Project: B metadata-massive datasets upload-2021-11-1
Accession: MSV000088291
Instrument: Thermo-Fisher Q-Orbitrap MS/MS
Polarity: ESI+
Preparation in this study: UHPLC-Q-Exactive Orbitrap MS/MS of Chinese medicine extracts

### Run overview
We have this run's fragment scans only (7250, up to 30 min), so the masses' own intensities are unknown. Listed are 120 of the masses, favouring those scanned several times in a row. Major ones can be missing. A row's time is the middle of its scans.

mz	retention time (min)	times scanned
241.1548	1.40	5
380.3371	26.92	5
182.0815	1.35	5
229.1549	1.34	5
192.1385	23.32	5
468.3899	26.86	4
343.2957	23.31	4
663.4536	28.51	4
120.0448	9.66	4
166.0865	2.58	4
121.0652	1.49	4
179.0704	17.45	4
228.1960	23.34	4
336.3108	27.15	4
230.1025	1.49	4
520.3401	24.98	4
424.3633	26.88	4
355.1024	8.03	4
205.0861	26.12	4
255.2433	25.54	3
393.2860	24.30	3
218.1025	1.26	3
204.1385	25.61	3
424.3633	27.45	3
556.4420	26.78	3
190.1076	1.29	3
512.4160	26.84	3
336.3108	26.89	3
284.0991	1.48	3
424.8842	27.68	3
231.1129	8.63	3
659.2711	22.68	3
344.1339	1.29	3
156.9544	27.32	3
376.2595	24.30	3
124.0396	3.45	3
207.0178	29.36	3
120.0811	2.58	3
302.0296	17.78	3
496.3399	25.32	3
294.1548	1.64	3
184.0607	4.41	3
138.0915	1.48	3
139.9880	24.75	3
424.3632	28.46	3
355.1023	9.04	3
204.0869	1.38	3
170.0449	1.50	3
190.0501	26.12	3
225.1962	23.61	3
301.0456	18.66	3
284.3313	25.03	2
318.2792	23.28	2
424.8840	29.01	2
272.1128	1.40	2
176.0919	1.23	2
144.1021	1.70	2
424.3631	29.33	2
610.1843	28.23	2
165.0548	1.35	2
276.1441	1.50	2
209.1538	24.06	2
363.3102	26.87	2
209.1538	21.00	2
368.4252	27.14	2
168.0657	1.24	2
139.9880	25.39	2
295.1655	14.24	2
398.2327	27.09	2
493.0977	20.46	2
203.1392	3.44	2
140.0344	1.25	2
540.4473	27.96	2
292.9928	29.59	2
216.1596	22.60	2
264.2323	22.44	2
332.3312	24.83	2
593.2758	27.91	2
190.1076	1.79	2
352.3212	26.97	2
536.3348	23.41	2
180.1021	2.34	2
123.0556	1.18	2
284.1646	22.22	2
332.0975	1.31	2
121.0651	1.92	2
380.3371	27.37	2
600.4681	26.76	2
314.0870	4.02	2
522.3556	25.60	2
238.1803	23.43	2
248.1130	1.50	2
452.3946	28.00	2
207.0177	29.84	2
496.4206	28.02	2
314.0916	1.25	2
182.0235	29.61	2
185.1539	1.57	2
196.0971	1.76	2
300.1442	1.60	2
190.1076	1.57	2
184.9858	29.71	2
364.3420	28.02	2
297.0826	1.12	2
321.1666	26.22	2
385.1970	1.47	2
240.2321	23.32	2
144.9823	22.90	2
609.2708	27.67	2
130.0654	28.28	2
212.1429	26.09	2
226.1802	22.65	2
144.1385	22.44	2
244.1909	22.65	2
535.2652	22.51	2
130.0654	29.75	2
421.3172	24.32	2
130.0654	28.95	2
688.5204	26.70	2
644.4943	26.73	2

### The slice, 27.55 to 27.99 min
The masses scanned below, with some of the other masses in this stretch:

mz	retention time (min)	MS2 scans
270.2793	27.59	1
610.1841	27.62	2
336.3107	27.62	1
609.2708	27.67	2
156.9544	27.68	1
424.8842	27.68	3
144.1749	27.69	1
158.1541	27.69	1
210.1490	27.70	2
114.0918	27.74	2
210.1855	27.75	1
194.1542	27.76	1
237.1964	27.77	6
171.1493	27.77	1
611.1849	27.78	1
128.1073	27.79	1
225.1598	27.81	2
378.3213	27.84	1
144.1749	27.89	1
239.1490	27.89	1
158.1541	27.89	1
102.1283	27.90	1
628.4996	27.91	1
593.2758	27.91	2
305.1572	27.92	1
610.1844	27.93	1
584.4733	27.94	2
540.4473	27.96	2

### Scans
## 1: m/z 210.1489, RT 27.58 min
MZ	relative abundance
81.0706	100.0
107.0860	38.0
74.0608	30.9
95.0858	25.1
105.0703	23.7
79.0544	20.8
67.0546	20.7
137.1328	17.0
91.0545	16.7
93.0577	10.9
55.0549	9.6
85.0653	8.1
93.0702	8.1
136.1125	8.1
Composition C12H20NO2+; not identified further.
Assigned peaks: 137.1328 = C10H17+ loss of C2H3NO2 | 136.1125 = C9H14N+ loss of C3H6O2 | 107.0860 = C8H11+ | 105.0703 = C8H9+ | 95.0858 = C7H11+ | 93.0702 = C7H9+ | 93.0577 = C6H7N+• | 91.0545 = C7H7+ | 85.0653 = C5H9O+ | 81.0706 = C6H9+ | 79.0544 = C6H7+ | 74.0608 = C3H8NO+ | 67.0546 = C5H7+ | 55.0549 = C4H7+

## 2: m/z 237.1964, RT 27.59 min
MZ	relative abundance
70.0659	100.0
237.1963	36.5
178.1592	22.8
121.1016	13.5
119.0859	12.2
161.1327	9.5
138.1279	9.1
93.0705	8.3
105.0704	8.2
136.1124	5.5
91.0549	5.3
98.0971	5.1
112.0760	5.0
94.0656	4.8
Ion C14H25N2O+, likely [M+H]+ of C14H24N2O; structure open.
Assigned peaks: 237.1963 = C14H25N2O+ precursor | 178.1592 = C12H20N+ loss of C2H5NO | 161.1327 = C12H17+ loss of C2H8N2O | 138.1279 = C9H16N+ loss of C5H9NO | 136.1124 = C9H14N+ | 121.1016 = C9H13+ | 119.0859 = C9H11+ | 112.0760 = C6H10NO+ | 105.0704 = C8H9+ | 98.0971 = C6H12N+ | 94.0656 = C6H8N+ | 93.0705 = C7H9+ | 91.0549 = C7H7+ | 70.0659 = C4H8N+

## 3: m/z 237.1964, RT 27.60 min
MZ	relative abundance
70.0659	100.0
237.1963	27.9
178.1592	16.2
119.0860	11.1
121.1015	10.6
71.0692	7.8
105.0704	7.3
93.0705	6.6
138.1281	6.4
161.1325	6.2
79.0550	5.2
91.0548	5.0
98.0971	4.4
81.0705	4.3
Ion C14H25N2O+, likely [M+H]+ of C14H24N2O; structure open.
Assigned peaks: 237.1963 = C14H25N2O+ precursor | 178.1592 = C12H20N+ loss of C2H5NO | 161.1325 = C12H17+ loss of C2H8N2O | 138.1281 = C9H16N+ loss of C5H9NO | 121.1015 = C9H13+ | 119.0860 = C9H11+ | 105.0704 = C8H9+ | 98.0971 = C6H12N+ | 93.0705 = C7H9+ | 91.0548 = C7H7+ | 81.0705 = C6H9+ | 79.0550 = C6H7+ | 70.0659 = C4H8N+

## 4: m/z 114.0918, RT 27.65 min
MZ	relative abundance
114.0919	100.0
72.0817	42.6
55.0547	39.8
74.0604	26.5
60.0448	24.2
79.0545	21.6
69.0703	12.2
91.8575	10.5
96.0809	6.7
Ion C6H12NO+, likely [M+H]+ of C6H11NO; structure open.
Assigned peaks: 114.0919 = C6H12NO+ precursor | 96.0809 = C6H10N+ loss of H2O | 79.0545 = C6H7+ loss of H2O + NH3 | 74.0604 = C3H8NO+ loss of C3H4 | 72.0817 = C4H10N+ loss of C2H2O | 69.0703 = C5H9+ loss of CH3NO | 60.0448 = C2H6NO+ loss of C4H6 | 55.0547 = C4H7+ loss of C2H5NO
Ranked candidates: Caprolactam, OC1=NCCCCC1 as [M+H]+: 0.50 | beta-Homovaline, CC(C)C(N)CC(=O)O as [M+H-H2O]+: 0.05 | other: 0.45

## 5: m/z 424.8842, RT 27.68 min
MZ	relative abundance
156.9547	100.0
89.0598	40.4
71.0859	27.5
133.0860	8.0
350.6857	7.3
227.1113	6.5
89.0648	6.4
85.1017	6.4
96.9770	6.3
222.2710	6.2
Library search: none. Formula: undetermined. By mass alone: 133.0860 C6H13O3+, 89.0598 C4H9O2+, 85.1017 C6H13+, 71.0859 C5H11+.

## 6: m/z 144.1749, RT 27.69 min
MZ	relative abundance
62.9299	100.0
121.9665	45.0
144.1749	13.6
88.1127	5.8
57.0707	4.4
Ion formula probably C9H22N+. Much of the strong signal is not assigned to this ion.

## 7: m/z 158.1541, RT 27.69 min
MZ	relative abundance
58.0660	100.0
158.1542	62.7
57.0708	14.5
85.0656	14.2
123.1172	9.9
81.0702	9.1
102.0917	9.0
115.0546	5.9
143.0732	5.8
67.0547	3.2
[M+H]+ of C9H19NO, probably 2,2,6,6-Tetramethyl-4-piperidinol, CC1(C)CC(O)CC(C)(C)N1.
Assigned peaks: 158.1542 = C9H20NO+ precursor | 123.1172 = C9H15+ loss of H2O + NH3 | 102.0917 = C5H12NO+ loss of C4H8 | 85.0656 = C5H9O+ loss of C4H11N | 81.0702 = C6H9+ | 58.0660 = C3H8N+ | 57.0708 = C4H9+
Ranked candidates for C9H19NO [M+H]+: 2,2,6,6-Tetramethyl-4-piperidinol, CC1(C)CC(O)CC(C)(C)N1: 0.76 | other: 0.24

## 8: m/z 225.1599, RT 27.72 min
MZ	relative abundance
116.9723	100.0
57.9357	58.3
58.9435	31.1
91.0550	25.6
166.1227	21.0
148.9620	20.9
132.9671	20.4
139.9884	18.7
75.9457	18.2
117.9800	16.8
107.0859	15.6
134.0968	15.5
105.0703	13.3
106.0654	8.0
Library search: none. Formula: undetermined. Precursor loses C3H9NO2 to 134.0968. By mass alone: 166.1227 C10H16NO+, 134.0968 C9H12N+, 107.0859 C8H11+, 106.0654 C7H8N+, 105.0703 C8H9+.

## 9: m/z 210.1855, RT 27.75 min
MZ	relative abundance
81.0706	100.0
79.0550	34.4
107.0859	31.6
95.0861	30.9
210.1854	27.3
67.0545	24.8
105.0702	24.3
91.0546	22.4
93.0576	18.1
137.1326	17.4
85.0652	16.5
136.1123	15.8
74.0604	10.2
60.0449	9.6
Composition C13H24NO+; not identified further.
Assigned peaks: 210.1854 = C13H24NO+ precursor | 137.1326 = C10H17+ loss of C3H7NO | 136.1123 = C9H14N+ loss of C4H10O | 107.0859 = C8H11+ | 105.0702 = C8H9+ | 95.0861 = C7H11+ | 93.0576 = C6H7N+• | 91.0546 = C7H7+ | 85.0652 = C5H9O+ | 81.0706 = C6H9+ | 79.0550 = C6H7+ | 74.0604 = C3H8NO+ | 67.0545 = C5H7+ | 60.0449 = C2H6NO+

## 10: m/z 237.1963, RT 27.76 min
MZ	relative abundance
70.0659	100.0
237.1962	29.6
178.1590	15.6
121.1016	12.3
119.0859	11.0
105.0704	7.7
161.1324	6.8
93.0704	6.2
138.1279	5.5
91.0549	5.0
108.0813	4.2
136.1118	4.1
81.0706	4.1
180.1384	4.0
Ion C14H25N2O+, likely [M+H]+ of C14H24N2O; structure open.
Assigned peaks: 237.1962 = C14H25N2O+ precursor | 180.1384 = C11H18NO+ loss of C3H7N | 178.1590 = C12H20N+ loss of C2H5NO | 161.1324 = C12H17+ loss of C2H8N2O | 138.1279 = C9H16N+ loss of C5H9NO | 136.1118 = C9H14N+ | 121.1016 = C9H13+ | 119.0859 = C9H11+ | 108.0813 = C7H10N+ | 105.0704 = C8H9+ | 93.0704 = C7H9+ | 91.0549 = C7H7+ | 81.0706 = C6H9+ | 70.0659 = C4H8N+

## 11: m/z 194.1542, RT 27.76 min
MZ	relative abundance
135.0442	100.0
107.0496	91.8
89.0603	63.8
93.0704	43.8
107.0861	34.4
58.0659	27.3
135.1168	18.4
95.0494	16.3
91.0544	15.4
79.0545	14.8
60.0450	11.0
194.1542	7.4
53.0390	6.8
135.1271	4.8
Composition C12H20NO+; not identified further.
Assigned peaks: 194.1542 = C12H20NO+ precursor | 135.1168 = C10H15+ loss of C2H5NO | 107.0861 = C8H11+ loss of C4H9NO | 107.0496 = C7H7O+ loss of C5H13N | 95.0494 = C6H7O+ loss of C6H13N | 93.0704 = C7H9+ | 91.0544 = C7H7+ | 79.0545 = C6H7+ | 60.0450 = C2H6NO+ | 58.0659 = C3H8N+ | 53.0390 = C4H5+

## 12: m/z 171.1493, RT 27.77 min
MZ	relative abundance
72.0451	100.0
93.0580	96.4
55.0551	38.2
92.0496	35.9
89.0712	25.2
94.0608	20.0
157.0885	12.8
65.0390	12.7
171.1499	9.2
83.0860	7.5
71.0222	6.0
Ion C9H19N2O+, likely [M+H]+ of C9H18N2O; structure open.
Assigned peaks: 171.1499 = C9H19N2O+ precursor | 93.0580 = C6H7N+• | 92.0496 = C6H6N+ | 89.0712 = C3H9N2O+ loss of C6H10 | 83.0860 = C6H11+ loss of C3H8N2O | 72.0451 = C3H6NO+ loss of C6H13N | 65.0390 = C5H5+ | 55.0551 = C4H7+
Ranked candidates for C9H18N2O [M+H]+: 3-Cyclohexyl-1,1-dimethylurea, CN(C)C(=O)NC1CCCCC1: 0.35 | other: 0.65

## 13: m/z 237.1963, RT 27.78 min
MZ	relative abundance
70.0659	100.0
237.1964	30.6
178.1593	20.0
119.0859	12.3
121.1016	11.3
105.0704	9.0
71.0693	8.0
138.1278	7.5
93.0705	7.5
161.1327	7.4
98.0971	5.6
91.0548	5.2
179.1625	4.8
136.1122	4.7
Ion C14H25N2O+, likely [M+H]+ of C14H24N2O; structure open.
Assigned peaks: 237.1964 = C14H25N2O+ precursor | 178.1593 = C12H20N+ loss of C2H5NO | 161.1327 = C12H17+ loss of C2H8N2O | 138.1278 = C9H16N+ loss of C5H9NO | 136.1122 = C9H14N+ | 121.1016 = C9H13+ | 119.0859 = C9H11+ | 105.0704 = C8H9+ | 98.0971 = C6H12N+ | 93.0705 = C7H9+ | 91.0548 = C7H7+ | 70.0659 = C4H8N+

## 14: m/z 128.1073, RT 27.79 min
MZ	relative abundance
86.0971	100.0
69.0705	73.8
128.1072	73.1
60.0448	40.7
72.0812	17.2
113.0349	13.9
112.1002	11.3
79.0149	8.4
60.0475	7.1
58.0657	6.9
Composition C7H14NO+; not identified further.
Assigned peaks: 128.1072 = C7H14NO+ precursor | 86.0971 = C5H12N+ loss of C2H2O | 72.0812 = C4H10N+ loss of C3H4O | 69.0705 = C5H9+ loss of C2H5NO | 60.0448 = C2H6NO+ loss of C5H8 | 58.0657 = C3H8N+ loss of C4H6O
Ranked candidates for C7H13NO [M+H]+: N-[(E)-pent-1-enyl]acetamide, CCCC=CNC(C)=O: 0.20 | N-[(E)-pent-2-en-2-yl]acetamide, CCC=C(C)NC(C)=O: 0.10 | other: 0.70

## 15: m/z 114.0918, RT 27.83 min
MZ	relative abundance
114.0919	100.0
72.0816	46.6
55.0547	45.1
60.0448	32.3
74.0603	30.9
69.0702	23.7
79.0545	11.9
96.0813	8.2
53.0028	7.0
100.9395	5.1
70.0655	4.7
Tentatively Caprolactam, OC1=NCCCCC1 (C6H11NO, [M+H]+).
Assigned peaks: 114.0919 = C6H12NO+ precursor | 96.0813 = C6H10N+ loss of H2O | 79.0545 = C6H7+ loss of H2O + NH3 | 74.0603 = C3H8NO+ loss of C3H4 | 72.0816 = C4H10N+ loss of C2H2O | 70.0655 = C4H8N+ loss of C2H4O | 69.0702 = C5H9+ loss of CH3NO | 60.0448 = C2H6NO+ loss of C4H6 | 55.0547 = C4H7+ loss of C2H5NO | 53.0028 = C3HO+
Ranked candidates: Caprolactam, OC1=NCCCCC1 as [M+H]+: 0.50 | beta-Homovaline, CC(C)C(N)CC(=O)O as [M+H-H2O]+: 0.05 | other: 0.45

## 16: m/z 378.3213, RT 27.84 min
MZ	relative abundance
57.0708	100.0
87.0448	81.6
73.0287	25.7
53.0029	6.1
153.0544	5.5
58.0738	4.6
[M+NH4]+ of C20H40O5; a weak lead is 2-[2-(2-dodecoxyethoxy)ethoxy]ethyl acetate, CCCCCCCCCCCCOCCOCCOCCOC(C)=O or something close to it.
Assigned peaks: 87.0448 = C4H7O2+ | 73.0287 = C3H5O2+ | 57.0708 = C4H9+ | 53.0029 = C3HO+

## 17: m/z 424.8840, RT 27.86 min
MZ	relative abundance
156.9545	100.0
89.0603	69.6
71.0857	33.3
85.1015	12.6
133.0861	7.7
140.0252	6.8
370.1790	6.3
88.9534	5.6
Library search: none. Formula: undetermined. By mass alone: 133.0861 C6H13O3+, 89.0603 C4H9O2+, 85.1015 C6H13+, 71.0857 C5H11+.

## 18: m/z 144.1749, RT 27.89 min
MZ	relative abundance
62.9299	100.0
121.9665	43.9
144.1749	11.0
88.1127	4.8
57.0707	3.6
Ion formula probably C9H22N+. Much of the strong signal is not assigned to this ion.

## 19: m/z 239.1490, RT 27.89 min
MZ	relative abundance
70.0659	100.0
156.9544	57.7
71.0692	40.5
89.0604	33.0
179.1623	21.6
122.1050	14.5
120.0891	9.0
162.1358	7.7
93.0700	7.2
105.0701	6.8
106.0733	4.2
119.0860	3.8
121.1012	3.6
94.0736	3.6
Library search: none. Formula: undetermined.

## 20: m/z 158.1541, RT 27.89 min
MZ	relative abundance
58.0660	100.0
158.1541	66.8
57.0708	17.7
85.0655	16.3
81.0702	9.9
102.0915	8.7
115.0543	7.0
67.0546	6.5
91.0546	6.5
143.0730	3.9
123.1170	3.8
[M+H]+ of C9H19NO; a weak lead is 2,2,6,6-Tetramethyl-4-piperidinol, CC1(C)CC(O)CC(C)(C)N1 or something close to it.
Assigned peaks: 158.1541 = C9H20NO+ precursor | 102.0915 = C5H12NO+ loss of C4H8 | 85.0655 = C5H9O+ loss of C4H11N | 81.0702 = C6H9+ | 67.0546 = C5H7+ | 58.0660 = C3H8N+ | 57.0708 = C4H9+
Ranked candidates for C9H19NO [M+H]+: 2,2,6,6-Tetramethyl-4-piperidinol, CC1(C)CC(O)CC(C)(C)N1: 0.39 | other: 0.61

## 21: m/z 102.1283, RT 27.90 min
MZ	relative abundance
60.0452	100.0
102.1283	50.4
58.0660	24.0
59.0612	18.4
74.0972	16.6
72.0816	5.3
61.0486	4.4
Composition C6H16N+; not identified further. Much of the strong signal is not assigned to this ion.

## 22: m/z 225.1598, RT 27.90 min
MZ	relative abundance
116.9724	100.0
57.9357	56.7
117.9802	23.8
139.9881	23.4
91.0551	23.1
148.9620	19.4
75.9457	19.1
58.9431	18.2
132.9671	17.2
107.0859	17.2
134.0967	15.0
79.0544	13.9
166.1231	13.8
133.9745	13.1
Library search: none. Formula: undetermined. Precursor loses C3H9NO2 to 134.0967. By mass alone: 166.1231 C10H16NO+, 134.0967 C9H12N+, 107.0859 C8H11+, 79.0544 C6H7+.

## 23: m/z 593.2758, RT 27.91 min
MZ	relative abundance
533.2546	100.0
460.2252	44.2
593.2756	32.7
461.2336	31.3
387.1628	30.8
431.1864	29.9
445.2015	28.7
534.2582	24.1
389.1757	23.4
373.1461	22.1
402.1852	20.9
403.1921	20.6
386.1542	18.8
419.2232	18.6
Ion formula probably C35H37N4O5+.
Assigned peaks: 593.2756 = C35H37N4O5+ precursor | 533.2546 = C33H33N4O3+ loss of C2H4O2 | 460.2252 = C27H30N3O4+ | 445.2015 = C28H29O5+ | 431.1864 = C27H27O5+ | 389.1757 = C25H25O4+ | 387.1628 = C28H21NO+• | 386.1542 = C28H20NO+ | 373.1461 = C25H17N4+

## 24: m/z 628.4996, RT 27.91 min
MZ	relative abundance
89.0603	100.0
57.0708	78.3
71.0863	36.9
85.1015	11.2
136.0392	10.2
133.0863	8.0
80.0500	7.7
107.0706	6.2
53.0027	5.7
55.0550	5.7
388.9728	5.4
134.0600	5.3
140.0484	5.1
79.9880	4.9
[M+NH4]+ of C32H66O10; a weak lead is CCCCCCCCCCCCCCOCCOCCOCCOCCOCCOCCOCCOCCOCCO or something close to it. Class: Organooxygen compounds.
Assigned peaks: 133.0863 = C6H13O3+ | 107.0706 = C4H11O3+ | 89.0603 = C4H9O2+ | 85.1015 = C6H13+ | 71.0863 = C5H11+ | 57.0708 = C4H9+ | 55.0550 = C4H7+ | 53.0027 = C3HO+

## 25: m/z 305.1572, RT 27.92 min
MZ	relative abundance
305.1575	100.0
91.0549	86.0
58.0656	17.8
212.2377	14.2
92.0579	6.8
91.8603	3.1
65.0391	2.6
[M+Na]+ of C12H26O7, probably Hexaethylene glycol, OCCOCCOCCOCCOCCOCCO. Another ion of the same compound would help confirm this.
Assigned peaks: 305.1575 = C12H26NaO7+ precursor | 91.0549 = C7H7+

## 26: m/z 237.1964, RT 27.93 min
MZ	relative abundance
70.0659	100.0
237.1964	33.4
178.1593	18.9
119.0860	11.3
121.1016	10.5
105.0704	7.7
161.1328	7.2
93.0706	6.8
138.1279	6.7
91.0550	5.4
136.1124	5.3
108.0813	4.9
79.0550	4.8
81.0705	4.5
Ion C14H25N2O+, likely [M+H]+ of C14H24N2O; structure open.
Assigned peaks: 237.1964 = C14H25N2O+ precursor | 178.1593 = C12H20N+ loss of C2H5NO | 161.1328 = C12H17+ loss of C2H8N2O | 138.1279 = C9H16N+ loss of C5H9NO | 136.1124 = C9H14N+ | 121.1016 = C9H13+ | 119.0860 = C9H11+ | 108.0813 = C7H10N+ | 105.0704 = C8H9+ | 93.0706 = C7H9+ | 91.0550 = C7H7+ | 81.0705 = C6H9+ | 79.0550 = C6H7+ | 70.0659 = C4H8N+

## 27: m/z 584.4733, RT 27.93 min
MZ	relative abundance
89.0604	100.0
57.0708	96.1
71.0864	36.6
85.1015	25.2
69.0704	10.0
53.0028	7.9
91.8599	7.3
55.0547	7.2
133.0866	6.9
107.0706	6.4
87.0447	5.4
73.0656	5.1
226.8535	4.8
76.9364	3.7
[M+NH4]+ of C30H62O9; a weak lead is CCCCCCCCCCCCCCOCCOCCOCCOCCOCCOCCOCCOCCO or something close to it.
Assigned peaks: 133.0866 = C6H13O3+ | 107.0706 = C4H11O3+ | 89.0604 = C4H9O2+ | 87.0447 = C4H7O2+ | 85.1015 = C6H13+ | 73.0656 = C4H9O+ | 71.0864 = C5H11+ | 69.0704 = C5H9+ | 57.0708 = C4H9+ | 55.0547 = C4H7+ | 53.0028 = C3HO+

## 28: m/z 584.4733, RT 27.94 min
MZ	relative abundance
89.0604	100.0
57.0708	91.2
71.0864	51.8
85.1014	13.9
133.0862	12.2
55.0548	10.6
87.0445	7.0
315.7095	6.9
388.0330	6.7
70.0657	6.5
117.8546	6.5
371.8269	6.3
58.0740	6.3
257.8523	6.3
[M+NH4]+ of C30H62O9; a weak lead is CCCCCCCCCCCCCCOCCOCCOCCOCCOCCOCCOCCOCCO or something close to it.
Assigned peaks: 133.0862 = C6H13O3+ | 89.0604 = C4H9O2+ | 87.0445 = C4H7O2+ | 85.1014 = C6H13+ | 71.0864 = C5H11+ | 57.0708 = C4H9+ | 55.0548 = C4H7+

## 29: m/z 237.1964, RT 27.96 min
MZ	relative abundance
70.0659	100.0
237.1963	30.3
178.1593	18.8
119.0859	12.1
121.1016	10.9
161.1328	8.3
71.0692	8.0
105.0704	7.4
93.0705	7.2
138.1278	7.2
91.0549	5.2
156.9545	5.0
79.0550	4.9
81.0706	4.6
Ion C14H25N2O+, likely [M+H]+ of C14H24N2O; structure open.
Assigned peaks: 237.1963 = C14H25N2O+ precursor | 178.1593 = C12H20N+ loss of C2H5NO | 161.1328 = C12H17+ loss of C2H8N2O | 138.1278 = C9H16N+ loss of C5H9NO | 121.1016 = C9H13+ | 119.0859 = C9H11+ | 105.0704 = C8H9+ | 93.0705 = C7H9+ | 91.0549 = C7H7+ | 81.0706 = C6H9+ | 79.0550 = C6H7+ | 70.0659 = C4H8N+

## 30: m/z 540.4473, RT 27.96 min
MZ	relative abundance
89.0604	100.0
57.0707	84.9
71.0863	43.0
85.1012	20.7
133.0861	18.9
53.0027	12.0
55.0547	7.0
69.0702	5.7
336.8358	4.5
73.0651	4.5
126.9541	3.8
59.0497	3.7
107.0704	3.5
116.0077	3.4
Ion C28H62NO8+, likely [M+NH4]+ of C28H58O8; structure open.
Assigned peaks: 85.1012 = C6H13+ | 73.0651 = C4H9O+ | 71.0863 = C5H11+ | 69.0702 = C5H9+ | 57.0707 = C4H9+ | 55.0547 = C4H7+ | 53.0027 = C3HO+
Ranked candidates for C28H58O8 [M+NH4]+: CCCCCCCCCCCCCCOCCOCCOCCOCCOCCOCCOCCO: 0.48 | other: 0.52

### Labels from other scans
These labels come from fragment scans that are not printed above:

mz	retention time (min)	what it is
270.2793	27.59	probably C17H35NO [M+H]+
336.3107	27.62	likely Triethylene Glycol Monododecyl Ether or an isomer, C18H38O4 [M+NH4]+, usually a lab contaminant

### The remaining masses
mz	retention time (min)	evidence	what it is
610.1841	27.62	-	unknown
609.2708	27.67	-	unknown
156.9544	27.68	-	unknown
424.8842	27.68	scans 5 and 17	unknown
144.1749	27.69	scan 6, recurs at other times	tentatively C9H22N+ (the spectrum may be mixed) (perhaps background, or a peak's tail)
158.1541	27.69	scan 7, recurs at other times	likely 2,2,6,6-Tetramethyl-4-piperidinol, C9H19NO [M+H]+, usually a lab contaminant (perhaps background, or a peak's tail)
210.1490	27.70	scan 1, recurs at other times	C12H20NO2+ (perhaps background, or a peak's tail)
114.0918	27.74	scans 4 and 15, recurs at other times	tentatively Caprolactam, C6H11NO [M+H]+, usually a lab contaminant (perhaps background, or a peak's tail)
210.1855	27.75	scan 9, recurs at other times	C13H24NO+ (perhaps background, or a peak's tail)
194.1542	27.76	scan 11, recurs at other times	C12H20NO+ (perhaps background, or a peak's tail)
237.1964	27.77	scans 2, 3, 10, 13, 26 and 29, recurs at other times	probably C14H24N2O [M+H]+ (perhaps background, or a peak's tail)
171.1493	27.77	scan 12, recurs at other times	probably C9H18N2O [M+H]+ (perhaps background, or a peak's tail)
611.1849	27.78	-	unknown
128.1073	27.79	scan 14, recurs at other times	C7H14NO+ (perhaps background, or a peak's tail)
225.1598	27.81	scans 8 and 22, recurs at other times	unknown (perhaps background, or a peak's tail)
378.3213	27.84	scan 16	tentatively 2-[2-(2-dodecoxyethoxy)ethoxy]ethyl acetate or an isomer, C20H40O5 [M+NH4]+, usually a lab contaminant
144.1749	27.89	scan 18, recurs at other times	tentatively C9H22N+ (the spectrum may be mixed) (perhaps background, or a peak's tail)
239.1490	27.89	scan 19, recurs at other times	unknown (perhaps background, or a peak's tail)
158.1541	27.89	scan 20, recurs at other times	tentatively 2,2,6,6-Tetramethyl-4-piperidinol or an isomer, C9H19NO [M+H]+, usually a lab contaminant (perhaps background, or a peak's tail)
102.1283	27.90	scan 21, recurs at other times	probably C6H16N+ (the spectrum may be mixed) (perhaps background, or a peak's tail)
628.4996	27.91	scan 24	tentatively CCCCCCCCCCCCCCOCCOCCOCCOCCOCCOCCOCCOCCOCCO or an isomer, C32H66O10 [M+NH4]+, usually a lab contaminant
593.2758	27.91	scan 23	tentatively C35H37N4O5+
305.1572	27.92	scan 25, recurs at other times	likely Hexaethylene glycol, C12H26O7 [M+Na]+, usually a lab contaminant (perhaps background, or a peak's tail)
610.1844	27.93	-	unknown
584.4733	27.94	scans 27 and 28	tentatively CCCCCCCCCCCCCCOCCOCCOCCOCCOCCOCCOCCOCCO or an isomer, C30H62O9 [M+NH4]+, usually a lab contaminant
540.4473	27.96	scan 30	probably C28H58O8 [M+NH4]+, in a PEG-type series, so probably a contaminant